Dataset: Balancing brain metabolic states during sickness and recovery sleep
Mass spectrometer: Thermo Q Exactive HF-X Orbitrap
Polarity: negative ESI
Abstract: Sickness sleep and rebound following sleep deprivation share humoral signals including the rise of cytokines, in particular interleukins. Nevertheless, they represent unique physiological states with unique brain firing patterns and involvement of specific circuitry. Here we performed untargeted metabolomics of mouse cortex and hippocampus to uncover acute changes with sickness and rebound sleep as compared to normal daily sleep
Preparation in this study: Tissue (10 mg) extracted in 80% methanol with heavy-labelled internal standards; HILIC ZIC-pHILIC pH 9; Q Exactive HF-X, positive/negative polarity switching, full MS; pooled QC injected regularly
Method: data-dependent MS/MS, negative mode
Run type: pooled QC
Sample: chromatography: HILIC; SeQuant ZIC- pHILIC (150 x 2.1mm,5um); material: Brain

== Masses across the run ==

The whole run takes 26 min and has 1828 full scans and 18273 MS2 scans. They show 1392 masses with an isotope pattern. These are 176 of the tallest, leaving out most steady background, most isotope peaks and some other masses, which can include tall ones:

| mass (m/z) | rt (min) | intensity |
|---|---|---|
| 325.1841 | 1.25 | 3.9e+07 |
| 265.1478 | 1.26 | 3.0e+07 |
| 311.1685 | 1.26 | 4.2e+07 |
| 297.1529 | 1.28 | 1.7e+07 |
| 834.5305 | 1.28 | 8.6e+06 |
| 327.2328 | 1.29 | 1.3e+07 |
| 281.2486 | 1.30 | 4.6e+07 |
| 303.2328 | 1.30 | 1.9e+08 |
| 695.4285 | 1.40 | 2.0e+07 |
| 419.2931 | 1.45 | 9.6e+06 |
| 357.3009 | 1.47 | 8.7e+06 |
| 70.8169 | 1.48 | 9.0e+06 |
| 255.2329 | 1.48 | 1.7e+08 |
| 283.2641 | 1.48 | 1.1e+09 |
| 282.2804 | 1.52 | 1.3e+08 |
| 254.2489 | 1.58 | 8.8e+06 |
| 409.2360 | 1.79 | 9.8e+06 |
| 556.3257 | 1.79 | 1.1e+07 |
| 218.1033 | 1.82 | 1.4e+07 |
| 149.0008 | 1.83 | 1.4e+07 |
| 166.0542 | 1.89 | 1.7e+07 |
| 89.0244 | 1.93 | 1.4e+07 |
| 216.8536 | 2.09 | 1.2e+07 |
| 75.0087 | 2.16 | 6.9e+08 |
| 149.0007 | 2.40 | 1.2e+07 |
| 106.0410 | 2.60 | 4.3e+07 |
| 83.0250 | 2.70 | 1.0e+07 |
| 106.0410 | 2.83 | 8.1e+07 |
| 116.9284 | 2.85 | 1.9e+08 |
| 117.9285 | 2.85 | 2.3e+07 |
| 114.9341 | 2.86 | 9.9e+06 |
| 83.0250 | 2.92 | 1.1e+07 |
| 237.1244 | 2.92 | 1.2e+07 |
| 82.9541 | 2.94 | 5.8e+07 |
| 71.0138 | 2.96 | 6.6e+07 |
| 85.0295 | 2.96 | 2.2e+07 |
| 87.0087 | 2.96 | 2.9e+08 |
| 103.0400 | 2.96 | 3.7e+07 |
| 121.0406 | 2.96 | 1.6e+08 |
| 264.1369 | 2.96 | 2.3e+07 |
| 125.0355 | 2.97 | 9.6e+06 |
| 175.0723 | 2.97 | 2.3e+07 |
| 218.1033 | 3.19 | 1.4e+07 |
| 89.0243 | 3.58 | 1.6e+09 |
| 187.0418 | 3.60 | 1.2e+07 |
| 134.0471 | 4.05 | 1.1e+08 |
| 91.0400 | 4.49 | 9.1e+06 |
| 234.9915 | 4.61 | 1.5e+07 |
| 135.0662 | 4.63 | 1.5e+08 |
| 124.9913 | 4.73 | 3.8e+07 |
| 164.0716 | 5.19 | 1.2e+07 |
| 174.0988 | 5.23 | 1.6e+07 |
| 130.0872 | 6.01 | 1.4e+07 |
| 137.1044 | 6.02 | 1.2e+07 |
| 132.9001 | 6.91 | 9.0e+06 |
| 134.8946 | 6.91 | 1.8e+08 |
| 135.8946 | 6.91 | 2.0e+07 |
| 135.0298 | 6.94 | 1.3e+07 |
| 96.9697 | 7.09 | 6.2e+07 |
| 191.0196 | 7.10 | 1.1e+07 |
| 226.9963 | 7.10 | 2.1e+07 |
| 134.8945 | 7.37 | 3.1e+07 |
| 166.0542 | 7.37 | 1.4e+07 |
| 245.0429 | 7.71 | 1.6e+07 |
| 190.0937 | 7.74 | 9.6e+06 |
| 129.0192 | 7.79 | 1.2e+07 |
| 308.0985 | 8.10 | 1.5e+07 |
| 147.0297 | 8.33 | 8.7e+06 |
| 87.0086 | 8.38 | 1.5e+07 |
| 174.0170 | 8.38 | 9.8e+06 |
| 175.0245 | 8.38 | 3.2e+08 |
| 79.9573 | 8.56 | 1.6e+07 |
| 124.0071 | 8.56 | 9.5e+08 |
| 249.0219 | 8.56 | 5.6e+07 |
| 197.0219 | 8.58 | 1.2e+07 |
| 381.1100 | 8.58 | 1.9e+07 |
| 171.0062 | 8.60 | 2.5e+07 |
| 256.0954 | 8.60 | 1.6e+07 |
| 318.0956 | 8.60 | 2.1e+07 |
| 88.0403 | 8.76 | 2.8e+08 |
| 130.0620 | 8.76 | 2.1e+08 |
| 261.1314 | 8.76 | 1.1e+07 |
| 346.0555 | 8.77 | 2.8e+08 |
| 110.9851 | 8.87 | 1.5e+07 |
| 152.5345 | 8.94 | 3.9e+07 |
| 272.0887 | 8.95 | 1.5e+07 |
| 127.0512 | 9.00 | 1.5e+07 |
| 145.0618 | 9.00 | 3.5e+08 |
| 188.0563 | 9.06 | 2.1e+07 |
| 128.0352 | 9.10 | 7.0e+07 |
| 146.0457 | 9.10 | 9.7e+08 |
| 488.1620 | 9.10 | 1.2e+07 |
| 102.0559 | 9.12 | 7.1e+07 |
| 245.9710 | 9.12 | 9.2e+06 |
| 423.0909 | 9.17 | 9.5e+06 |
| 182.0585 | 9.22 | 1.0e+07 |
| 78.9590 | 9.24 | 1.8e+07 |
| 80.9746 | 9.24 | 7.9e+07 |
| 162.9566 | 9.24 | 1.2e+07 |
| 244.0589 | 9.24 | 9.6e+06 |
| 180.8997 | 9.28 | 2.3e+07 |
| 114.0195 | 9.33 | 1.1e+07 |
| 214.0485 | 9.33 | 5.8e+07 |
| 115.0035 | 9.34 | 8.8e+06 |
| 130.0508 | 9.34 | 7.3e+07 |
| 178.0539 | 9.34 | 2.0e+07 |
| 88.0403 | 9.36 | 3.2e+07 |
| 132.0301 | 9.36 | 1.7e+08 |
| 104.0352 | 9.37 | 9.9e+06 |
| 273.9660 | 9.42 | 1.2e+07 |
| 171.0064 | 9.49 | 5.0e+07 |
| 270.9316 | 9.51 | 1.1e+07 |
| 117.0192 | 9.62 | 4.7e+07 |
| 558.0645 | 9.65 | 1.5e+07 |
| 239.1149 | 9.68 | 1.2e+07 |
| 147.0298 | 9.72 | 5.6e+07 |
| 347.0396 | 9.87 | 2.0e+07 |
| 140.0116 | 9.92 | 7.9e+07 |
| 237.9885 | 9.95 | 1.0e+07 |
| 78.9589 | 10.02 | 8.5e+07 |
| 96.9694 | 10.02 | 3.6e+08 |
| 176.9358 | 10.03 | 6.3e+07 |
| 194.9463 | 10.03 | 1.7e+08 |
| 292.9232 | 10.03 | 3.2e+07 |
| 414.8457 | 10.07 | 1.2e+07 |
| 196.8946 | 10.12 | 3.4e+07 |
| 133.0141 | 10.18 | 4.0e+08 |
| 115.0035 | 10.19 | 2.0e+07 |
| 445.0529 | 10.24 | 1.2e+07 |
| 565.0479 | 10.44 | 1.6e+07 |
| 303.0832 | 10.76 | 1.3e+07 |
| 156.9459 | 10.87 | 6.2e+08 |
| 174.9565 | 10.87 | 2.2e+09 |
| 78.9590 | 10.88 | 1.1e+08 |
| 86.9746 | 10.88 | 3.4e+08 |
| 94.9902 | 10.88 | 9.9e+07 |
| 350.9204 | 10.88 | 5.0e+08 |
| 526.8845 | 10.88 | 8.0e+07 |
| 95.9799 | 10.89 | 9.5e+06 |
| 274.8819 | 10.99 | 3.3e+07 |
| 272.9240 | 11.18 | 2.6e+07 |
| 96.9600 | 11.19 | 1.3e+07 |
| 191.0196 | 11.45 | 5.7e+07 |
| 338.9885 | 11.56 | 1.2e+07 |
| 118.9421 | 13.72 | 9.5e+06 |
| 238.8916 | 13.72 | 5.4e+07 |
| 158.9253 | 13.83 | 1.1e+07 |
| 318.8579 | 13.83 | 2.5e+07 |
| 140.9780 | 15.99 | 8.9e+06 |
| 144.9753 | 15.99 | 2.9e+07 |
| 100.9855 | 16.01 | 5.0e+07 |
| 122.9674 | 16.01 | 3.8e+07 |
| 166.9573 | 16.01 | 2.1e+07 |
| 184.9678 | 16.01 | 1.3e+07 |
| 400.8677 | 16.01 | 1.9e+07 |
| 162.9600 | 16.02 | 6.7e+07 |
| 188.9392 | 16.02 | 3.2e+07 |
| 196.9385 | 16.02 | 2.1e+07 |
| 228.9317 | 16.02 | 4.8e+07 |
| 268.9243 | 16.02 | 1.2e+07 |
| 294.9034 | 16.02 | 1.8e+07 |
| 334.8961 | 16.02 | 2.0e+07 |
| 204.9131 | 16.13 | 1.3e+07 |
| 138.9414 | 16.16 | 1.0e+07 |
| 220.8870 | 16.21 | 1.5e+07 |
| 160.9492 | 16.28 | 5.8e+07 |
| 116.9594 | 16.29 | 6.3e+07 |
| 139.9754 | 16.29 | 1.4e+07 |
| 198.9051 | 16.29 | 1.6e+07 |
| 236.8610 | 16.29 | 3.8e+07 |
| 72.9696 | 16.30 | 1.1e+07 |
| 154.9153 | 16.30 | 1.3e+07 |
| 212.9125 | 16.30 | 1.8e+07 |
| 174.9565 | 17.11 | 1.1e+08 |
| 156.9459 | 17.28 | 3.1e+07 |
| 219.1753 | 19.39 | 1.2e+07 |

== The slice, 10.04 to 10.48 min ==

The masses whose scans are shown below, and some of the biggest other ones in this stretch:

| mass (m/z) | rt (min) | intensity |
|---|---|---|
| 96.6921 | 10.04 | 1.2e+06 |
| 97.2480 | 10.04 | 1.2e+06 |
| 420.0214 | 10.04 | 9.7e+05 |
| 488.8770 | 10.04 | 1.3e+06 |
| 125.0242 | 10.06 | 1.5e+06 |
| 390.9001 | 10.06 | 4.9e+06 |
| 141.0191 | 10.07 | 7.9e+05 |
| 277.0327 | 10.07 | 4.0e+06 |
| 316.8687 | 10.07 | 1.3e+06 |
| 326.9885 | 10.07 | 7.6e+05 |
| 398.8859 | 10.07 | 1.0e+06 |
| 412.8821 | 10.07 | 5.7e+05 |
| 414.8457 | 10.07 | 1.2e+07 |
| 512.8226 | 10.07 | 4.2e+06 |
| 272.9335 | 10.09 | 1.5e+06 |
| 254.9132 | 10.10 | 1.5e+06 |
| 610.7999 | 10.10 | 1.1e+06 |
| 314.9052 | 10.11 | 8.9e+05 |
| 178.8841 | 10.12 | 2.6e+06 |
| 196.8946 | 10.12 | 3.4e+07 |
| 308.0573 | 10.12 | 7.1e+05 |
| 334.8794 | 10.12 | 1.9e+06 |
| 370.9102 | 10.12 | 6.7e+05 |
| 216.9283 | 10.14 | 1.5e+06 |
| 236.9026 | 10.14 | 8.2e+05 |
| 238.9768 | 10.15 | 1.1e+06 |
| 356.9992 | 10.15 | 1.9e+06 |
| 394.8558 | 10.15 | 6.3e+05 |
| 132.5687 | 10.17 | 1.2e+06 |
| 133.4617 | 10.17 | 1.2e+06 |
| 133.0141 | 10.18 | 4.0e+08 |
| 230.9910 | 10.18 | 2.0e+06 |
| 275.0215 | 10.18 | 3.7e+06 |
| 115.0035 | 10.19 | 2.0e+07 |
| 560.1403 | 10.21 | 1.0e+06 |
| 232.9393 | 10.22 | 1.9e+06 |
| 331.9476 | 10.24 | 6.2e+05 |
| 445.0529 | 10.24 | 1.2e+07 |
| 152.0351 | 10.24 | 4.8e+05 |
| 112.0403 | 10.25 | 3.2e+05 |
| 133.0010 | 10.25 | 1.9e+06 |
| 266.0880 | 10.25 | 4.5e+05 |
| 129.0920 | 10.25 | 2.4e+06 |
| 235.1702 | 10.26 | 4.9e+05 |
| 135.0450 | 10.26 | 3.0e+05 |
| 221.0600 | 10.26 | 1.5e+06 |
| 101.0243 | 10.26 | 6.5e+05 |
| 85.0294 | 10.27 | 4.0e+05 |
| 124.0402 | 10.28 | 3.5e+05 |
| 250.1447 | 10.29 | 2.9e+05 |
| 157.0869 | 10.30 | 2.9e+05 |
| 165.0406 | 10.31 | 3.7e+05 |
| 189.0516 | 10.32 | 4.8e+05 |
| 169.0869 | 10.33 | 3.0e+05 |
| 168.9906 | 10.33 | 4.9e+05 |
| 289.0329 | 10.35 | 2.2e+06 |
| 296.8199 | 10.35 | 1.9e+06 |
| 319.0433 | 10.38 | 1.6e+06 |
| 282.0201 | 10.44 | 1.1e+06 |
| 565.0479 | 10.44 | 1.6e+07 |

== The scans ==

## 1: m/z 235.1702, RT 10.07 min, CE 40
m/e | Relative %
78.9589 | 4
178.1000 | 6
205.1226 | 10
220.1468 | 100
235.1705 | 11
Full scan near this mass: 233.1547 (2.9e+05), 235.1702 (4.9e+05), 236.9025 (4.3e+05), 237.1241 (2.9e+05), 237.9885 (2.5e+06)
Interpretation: C15H23O2-; most likely C15H24O2 as [M-H]-. No structure assigned. Likely class: Phenols.
Fragment ions: 235.1705: precursor | 220.1468: C14H20O2-• | 205.1226: C13H17O2-
Chance of each structure for C15H24O2 [M-H]-: 2,6-di-tert-butyl-4-methoxyphenol, COc1cc(C(C)(C)C)c(O)c(C(C)(C)C)c1 (0.30) | 2,5-Di-tert-butyl-4-methoxyphenol, COc1cc(C(C)(C)C)c(O)cc1C(C)(C)C (0.16) | something else (0.54)

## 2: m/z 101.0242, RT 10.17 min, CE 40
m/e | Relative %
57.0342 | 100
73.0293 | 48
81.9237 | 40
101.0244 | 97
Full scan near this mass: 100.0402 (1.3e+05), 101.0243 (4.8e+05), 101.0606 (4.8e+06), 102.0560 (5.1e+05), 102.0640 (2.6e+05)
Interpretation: Composition C4H5O3-; not identified further.
Fragment ions: 101.0244: precursor | 73.0293: C3H5O2- | 57.0342: C3H5O-

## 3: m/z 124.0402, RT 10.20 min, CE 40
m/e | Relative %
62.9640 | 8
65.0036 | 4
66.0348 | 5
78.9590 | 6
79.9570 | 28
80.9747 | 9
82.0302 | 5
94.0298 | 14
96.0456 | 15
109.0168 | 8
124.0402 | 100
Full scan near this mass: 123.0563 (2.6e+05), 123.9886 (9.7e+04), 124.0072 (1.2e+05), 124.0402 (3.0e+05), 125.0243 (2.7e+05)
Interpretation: Composition C6H6NO2-; not identified further.
Fragment ions: 124.0402: precursor | 109.0168: C5H3NO2-• | 96.0456: C5H6NO- | 94.0298: C5H4NO- | 82.0302: C4H4NO- | 66.0348: C4H4N- | 65.0036: C4HO-

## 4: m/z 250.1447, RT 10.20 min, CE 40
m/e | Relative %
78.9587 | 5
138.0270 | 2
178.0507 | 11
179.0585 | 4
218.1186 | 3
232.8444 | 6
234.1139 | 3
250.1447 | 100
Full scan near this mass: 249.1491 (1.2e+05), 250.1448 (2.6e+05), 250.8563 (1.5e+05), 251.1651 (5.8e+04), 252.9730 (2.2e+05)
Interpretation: C14H20NO3-; most likely C14H21NO3 as [M-H]-. No structure assigned.
Fragment ions: 250.1447: precursor | 234.1139: C13H16NO3- | 218.1186: C13H16NO2- | 179.0585: C9H9NO3-• | 178.0507: C9H8NO3-

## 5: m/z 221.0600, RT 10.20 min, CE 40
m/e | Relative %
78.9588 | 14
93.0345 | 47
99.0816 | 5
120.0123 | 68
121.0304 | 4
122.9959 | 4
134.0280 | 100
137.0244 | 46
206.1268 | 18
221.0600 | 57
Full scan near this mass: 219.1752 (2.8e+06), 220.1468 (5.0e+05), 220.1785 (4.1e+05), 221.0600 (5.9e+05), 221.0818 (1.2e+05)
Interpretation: Tentatively Cystathionine, NC(CCSCC(N)C(=O)O)C(=O)O or a related isomer (C7H14N2O4S, [M-H]-).
Fragment ions: 221.0600: precursor | 137.0244: C7H5O3- | 134.0280: C4H8NO2S- | 121.0304: C7H5O2- | 120.0123: C3H6NO2S- | 99.0816: C6H11O- | 93.0345: C6H5O-
Chance of each structure for C7H14N2O4S [M-H]-: Cystathionine, NC(CCSCC(N)C(=O)O)C(=O)O (0.47) | something else (0.53)

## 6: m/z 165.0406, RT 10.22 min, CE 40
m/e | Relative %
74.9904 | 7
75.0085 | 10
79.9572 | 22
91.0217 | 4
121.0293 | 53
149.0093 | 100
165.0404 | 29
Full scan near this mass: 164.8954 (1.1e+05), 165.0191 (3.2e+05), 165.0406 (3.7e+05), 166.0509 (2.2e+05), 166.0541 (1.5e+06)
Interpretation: Ion formula probably C5H9O6-. This ion alone may not settle the call. The spectrum may be mixed.
Fragment ions: 165.0404: precursor | 149.0093: C4H5O6- | 75.0085: C2H3O3-

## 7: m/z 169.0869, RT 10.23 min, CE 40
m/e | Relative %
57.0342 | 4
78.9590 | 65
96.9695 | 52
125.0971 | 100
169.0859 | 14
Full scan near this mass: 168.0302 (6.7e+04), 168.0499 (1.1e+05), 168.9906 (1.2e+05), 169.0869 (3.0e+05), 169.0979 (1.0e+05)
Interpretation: Neutral losses: CO2 to 125.0971. No formula scored well. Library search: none.

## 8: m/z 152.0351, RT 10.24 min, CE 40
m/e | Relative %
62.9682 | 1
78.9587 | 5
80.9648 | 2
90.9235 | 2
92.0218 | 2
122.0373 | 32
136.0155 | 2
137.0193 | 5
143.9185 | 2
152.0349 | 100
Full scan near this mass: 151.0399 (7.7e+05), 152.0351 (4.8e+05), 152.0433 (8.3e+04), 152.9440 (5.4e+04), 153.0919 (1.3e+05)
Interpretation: Composition C7H6NO3-; not identified further. This scan alone may not settle the call.

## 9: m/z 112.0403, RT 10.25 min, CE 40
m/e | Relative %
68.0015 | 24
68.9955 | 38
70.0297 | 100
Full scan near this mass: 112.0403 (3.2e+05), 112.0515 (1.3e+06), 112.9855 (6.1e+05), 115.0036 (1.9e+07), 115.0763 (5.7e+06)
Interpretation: C5H6NO2-; most likely C5H7NO2 as [M-H]-. No structure assigned.
Fragment ions: 70.0297: C3H4NO-
Chance of each structure for C5H7NO2 [M-H]-: N-(1-hydroxyethenyl)prop-2-enamide, C=CC(=O)NC(=C)O (0.19) | Glutarimide, O=C1CCCC(=O)N1 (0.14) | something else (0.67)

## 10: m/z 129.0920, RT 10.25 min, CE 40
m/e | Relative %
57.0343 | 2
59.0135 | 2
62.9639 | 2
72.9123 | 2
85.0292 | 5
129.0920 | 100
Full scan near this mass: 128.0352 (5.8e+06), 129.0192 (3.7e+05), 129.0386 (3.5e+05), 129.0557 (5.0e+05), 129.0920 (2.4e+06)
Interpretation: C7H13O2-; most likely C7H14O2 as [M-H]-. No structure assigned.
Fragment ions: 129.0920: precursor | 85.0292: C4H5O2- | 59.0135: C2H3O2- | 57.0343: C3H5O-

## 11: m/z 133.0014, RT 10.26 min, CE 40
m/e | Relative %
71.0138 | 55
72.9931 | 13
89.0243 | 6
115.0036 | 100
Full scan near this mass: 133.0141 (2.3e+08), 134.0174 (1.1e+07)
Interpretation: No formula scored well. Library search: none. The spectrum may be mixed.

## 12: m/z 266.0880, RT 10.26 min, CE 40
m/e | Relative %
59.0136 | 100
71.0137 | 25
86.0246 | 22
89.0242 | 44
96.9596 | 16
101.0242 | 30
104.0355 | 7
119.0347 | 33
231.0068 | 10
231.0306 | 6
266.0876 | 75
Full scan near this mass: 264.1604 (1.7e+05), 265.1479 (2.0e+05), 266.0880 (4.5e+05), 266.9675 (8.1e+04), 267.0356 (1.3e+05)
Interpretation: Composition C9H16NO8-; not identified further. Likely class: Organooxygen compounds.
Fragment ions: 266.0876: precursor | 119.0347: C4H7O4- | 104.0355: C3H6NO3- | 101.0242: C4H5O3- | 89.0242: C3H5O3- | 86.0246: C3H4NO2- | 71.0137: C3H3O2- | 59.0136: C2H3O2-

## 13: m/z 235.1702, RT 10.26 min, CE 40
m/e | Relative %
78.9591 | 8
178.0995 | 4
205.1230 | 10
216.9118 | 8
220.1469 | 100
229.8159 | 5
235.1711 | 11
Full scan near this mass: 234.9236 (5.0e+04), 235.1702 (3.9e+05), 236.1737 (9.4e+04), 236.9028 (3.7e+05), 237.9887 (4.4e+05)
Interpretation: C15H23O2-; most likely C15H24O2 as [M-H]-. No structure assigned. Likely class: Phenols.
Fragment ions: 235.1711: precursor | 220.1469: C14H20O2-• | 205.1230: C13H17O2-
Chance of each structure for C15H24O2 [M-H]-: 2,6-di-tert-butyl-4-methoxyphenol, COc1cc(C(C)(C)C)c(O)c(C(C)(C)C)c1 (0.30) | 2,5-Di-tert-butyl-4-methoxyphenol, COc1cc(C(C)(C)C)c(O)cc1C(C)(C)C (0.16) | something else (0.54)

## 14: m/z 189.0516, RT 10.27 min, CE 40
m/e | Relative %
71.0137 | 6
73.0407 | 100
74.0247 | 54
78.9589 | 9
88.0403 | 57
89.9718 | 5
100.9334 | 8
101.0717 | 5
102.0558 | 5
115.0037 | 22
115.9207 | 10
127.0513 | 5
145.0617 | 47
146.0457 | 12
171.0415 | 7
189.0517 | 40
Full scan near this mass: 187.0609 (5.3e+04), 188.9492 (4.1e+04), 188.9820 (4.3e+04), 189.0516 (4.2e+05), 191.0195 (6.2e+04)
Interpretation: Likely Glycyl-dl-aspartic acid, NCC(=O)NC(CC(=O)O)C(=O)O or a close isomer (C6H10N2O5, [M-H]-).
Fragment ions: 189.0517: precursor | 171.0415: C6H7N2O4- | 146.0457: C5H8NO4- | 145.0617: C5H9N2O3- | 127.0513: C5H7N2O2- | 115.0037: C4H3O4- | 102.0558: C4H8NO2- | 101.0717: C4H9N2O- | 88.0403: C3H6NO2- | 74.0247: C2H4NO2- | 73.0407: C2H5N2O- | 71.0137: C3H3O2-

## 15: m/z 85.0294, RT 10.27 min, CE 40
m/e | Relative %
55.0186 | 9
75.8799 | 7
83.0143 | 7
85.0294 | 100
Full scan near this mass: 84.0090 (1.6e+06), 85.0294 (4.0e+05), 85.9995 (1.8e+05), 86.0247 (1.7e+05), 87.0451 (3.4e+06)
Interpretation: C4H5O2-; most likely C4H6O2 as [M-H]-. No structure assigned.

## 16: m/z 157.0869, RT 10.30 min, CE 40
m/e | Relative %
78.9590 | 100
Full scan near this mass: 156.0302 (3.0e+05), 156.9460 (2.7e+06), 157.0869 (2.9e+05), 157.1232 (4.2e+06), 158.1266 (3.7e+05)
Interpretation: Ion formula probably C8H13O3-. The spectrum may be mixed.

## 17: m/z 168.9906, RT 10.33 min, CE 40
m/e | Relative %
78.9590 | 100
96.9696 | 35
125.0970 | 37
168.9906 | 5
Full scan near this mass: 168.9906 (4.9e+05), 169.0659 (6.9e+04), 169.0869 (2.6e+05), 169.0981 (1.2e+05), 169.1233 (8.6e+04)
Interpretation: C3H6O6P-; most likely C3H7O6P as [M-H]-. No structure assigned.
Fragment ions: 168.9906: precursor | 96.9696: H2O4P- | 78.9590: O3P-
Chance of each structure for C3H7O6P [M-H]-: Glyceraldehyde 3-phosphate, O=CC(O)COP(=O)(O)O (0.35) | something else (0.65)

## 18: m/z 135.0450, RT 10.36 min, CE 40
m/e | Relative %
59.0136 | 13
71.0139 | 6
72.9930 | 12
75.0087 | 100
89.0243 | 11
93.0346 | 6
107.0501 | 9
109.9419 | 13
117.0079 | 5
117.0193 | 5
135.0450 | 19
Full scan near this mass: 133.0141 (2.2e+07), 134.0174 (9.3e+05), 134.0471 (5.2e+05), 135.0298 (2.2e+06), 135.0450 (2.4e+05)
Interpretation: C8H7O2-; most likely C8H8O2 as [M-H]-. No structure assigned. Much of the strong signal is not assigned to this ion. The spectrum may be mixed.

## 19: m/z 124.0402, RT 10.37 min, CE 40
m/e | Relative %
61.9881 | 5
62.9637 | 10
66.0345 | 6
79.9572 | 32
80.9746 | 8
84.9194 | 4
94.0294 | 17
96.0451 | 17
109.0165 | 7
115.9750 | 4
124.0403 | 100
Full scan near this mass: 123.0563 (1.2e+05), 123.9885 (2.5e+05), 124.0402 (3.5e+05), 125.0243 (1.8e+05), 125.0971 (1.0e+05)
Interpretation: Composition C6H6NO2-; not identified further. The spectrum may be mixed.

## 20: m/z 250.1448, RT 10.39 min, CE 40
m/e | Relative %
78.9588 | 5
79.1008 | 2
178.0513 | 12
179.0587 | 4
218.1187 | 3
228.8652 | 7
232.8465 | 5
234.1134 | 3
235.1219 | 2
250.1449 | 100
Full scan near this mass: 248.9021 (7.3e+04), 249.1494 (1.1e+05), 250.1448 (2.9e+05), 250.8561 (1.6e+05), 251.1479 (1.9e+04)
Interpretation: C14H20NO3-; most likely C14H21NO3 as [M-H]-. No structure assigned.
Fragment ions: 250.1449: precursor | 235.1219: C13H17NO3-• | 234.1134: C13H16NO3- | 218.1187: C13H16NO2- | 179.0587: C9H9NO3-• | 178.0513: C9H8NO3-

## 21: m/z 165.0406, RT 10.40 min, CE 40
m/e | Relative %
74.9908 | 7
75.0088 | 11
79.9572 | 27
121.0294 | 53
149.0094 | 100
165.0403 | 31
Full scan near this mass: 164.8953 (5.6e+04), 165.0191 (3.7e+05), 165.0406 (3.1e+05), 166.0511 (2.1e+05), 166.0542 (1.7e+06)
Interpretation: Ion formula probably C5H9O6-. This ion alone may not settle the call. The spectrum may be mixed.
Fragment ions: 165.0403: precursor | 149.0094: C4H5O6- | 75.0088: C2H3O3-

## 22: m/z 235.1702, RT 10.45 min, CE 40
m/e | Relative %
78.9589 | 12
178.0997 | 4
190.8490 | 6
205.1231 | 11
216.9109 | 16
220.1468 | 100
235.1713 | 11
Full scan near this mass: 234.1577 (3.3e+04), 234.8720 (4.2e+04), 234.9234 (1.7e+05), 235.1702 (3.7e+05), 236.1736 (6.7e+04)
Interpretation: C15H23O2-; most likely C15H24O2 as [M-H]-. No structure assigned. Likely class: Phenols.
Fragment ions: 235.1713: precursor | 220.1468: C14H20O2-• | 205.1231: C13H17O2-
Chance of each structure for C15H24O2 [M-H]-: 2,6-di-tert-butyl-4-methoxyphenol, COc1cc(C(C)(C)C)c(O)c(C(C)(C)C)c1 (0.30) | 2,5-Di-tert-butyl-4-methoxyphenol, COc1cc(C(C)(C)C)c(O)cc1C(C)(C)C (0.16) | something else (0.54)

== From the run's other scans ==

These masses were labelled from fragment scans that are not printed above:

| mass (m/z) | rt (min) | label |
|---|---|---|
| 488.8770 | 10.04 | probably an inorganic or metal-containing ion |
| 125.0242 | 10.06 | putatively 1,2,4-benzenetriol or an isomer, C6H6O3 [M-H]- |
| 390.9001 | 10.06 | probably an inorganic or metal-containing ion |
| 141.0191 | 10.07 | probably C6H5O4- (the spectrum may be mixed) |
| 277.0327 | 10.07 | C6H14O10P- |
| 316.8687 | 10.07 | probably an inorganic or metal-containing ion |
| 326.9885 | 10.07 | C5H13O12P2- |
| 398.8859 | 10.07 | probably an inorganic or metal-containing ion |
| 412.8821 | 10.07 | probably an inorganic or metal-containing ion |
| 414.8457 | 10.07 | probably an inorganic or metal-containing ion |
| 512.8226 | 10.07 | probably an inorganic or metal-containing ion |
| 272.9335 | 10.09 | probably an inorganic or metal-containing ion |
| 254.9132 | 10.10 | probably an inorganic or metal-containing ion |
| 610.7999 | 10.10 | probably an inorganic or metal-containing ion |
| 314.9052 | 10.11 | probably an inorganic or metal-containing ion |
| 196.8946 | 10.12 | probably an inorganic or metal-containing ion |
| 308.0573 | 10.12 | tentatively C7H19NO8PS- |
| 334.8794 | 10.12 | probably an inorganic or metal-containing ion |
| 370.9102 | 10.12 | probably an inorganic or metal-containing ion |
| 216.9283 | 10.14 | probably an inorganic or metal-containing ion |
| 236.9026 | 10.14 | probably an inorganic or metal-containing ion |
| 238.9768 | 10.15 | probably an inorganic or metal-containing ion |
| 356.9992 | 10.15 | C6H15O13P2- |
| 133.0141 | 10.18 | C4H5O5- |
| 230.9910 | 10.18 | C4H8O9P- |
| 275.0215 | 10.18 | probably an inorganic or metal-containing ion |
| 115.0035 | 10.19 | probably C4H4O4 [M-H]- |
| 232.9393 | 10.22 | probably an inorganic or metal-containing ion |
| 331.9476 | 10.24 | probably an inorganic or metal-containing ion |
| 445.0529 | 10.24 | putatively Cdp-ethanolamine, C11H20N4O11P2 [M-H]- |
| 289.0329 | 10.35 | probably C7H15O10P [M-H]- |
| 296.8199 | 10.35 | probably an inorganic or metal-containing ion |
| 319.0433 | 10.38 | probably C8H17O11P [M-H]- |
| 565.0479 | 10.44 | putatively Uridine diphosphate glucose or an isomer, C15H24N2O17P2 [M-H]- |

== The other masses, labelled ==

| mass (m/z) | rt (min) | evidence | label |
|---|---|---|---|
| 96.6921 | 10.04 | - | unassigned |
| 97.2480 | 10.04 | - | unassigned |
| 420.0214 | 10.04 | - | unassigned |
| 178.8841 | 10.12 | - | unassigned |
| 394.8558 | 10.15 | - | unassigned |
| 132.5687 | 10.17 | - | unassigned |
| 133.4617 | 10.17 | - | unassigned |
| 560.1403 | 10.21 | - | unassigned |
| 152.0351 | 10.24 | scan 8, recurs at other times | probably C7H6NO3- (perhaps background, or a peak's tail) |
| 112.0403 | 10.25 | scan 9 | probably C5H7NO2 [M-H]- |
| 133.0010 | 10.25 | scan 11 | unassigned |
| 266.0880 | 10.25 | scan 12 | C9H16NO8- |
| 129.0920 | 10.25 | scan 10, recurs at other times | probably C7H14O2 [M-H]- (perhaps background, or a peak's tail) |
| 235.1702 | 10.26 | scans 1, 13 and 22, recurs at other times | probably C15H24O2 [M-H]- (perhaps background, or a peak's tail) |
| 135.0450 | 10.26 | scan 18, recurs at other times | probably C8H8O2 [M-H]- (the spectrum may be mixed) (perhaps background, or a peak's tail) |
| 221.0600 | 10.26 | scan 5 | tentatively Cystathionine or an isomer, C7H14N2O4S [M-H]- |
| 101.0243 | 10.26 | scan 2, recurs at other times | C4H5O3- (perhaps background, or a peak's tail) |
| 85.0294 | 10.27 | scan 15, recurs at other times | probably C4H6O2 [M-H]- (perhaps background, or a peak's tail) |
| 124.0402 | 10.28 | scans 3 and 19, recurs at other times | C6H6NO2- (perhaps background, or a peak's tail) |
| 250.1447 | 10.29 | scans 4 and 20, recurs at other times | probably C14H21NO3 [M-H]- (perhaps background, or a peak's tail) |
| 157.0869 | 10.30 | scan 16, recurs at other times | tentatively C8H13O3- (the spectrum may be mixed) (perhaps background, or a peak's tail) |
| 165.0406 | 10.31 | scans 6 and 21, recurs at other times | tentatively C5H9O6- (the spectrum may be mixed) (perhaps background, or a peak's tail) |
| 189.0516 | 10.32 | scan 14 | likely Glycyl-dl-aspartic acid or an isomer, C6H10N2O5 [M-H]- |
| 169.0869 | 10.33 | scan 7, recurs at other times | unassigned (perhaps background, or a peak's tail) |
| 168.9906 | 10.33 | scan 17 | probably C3H7O6P [M-H]- |
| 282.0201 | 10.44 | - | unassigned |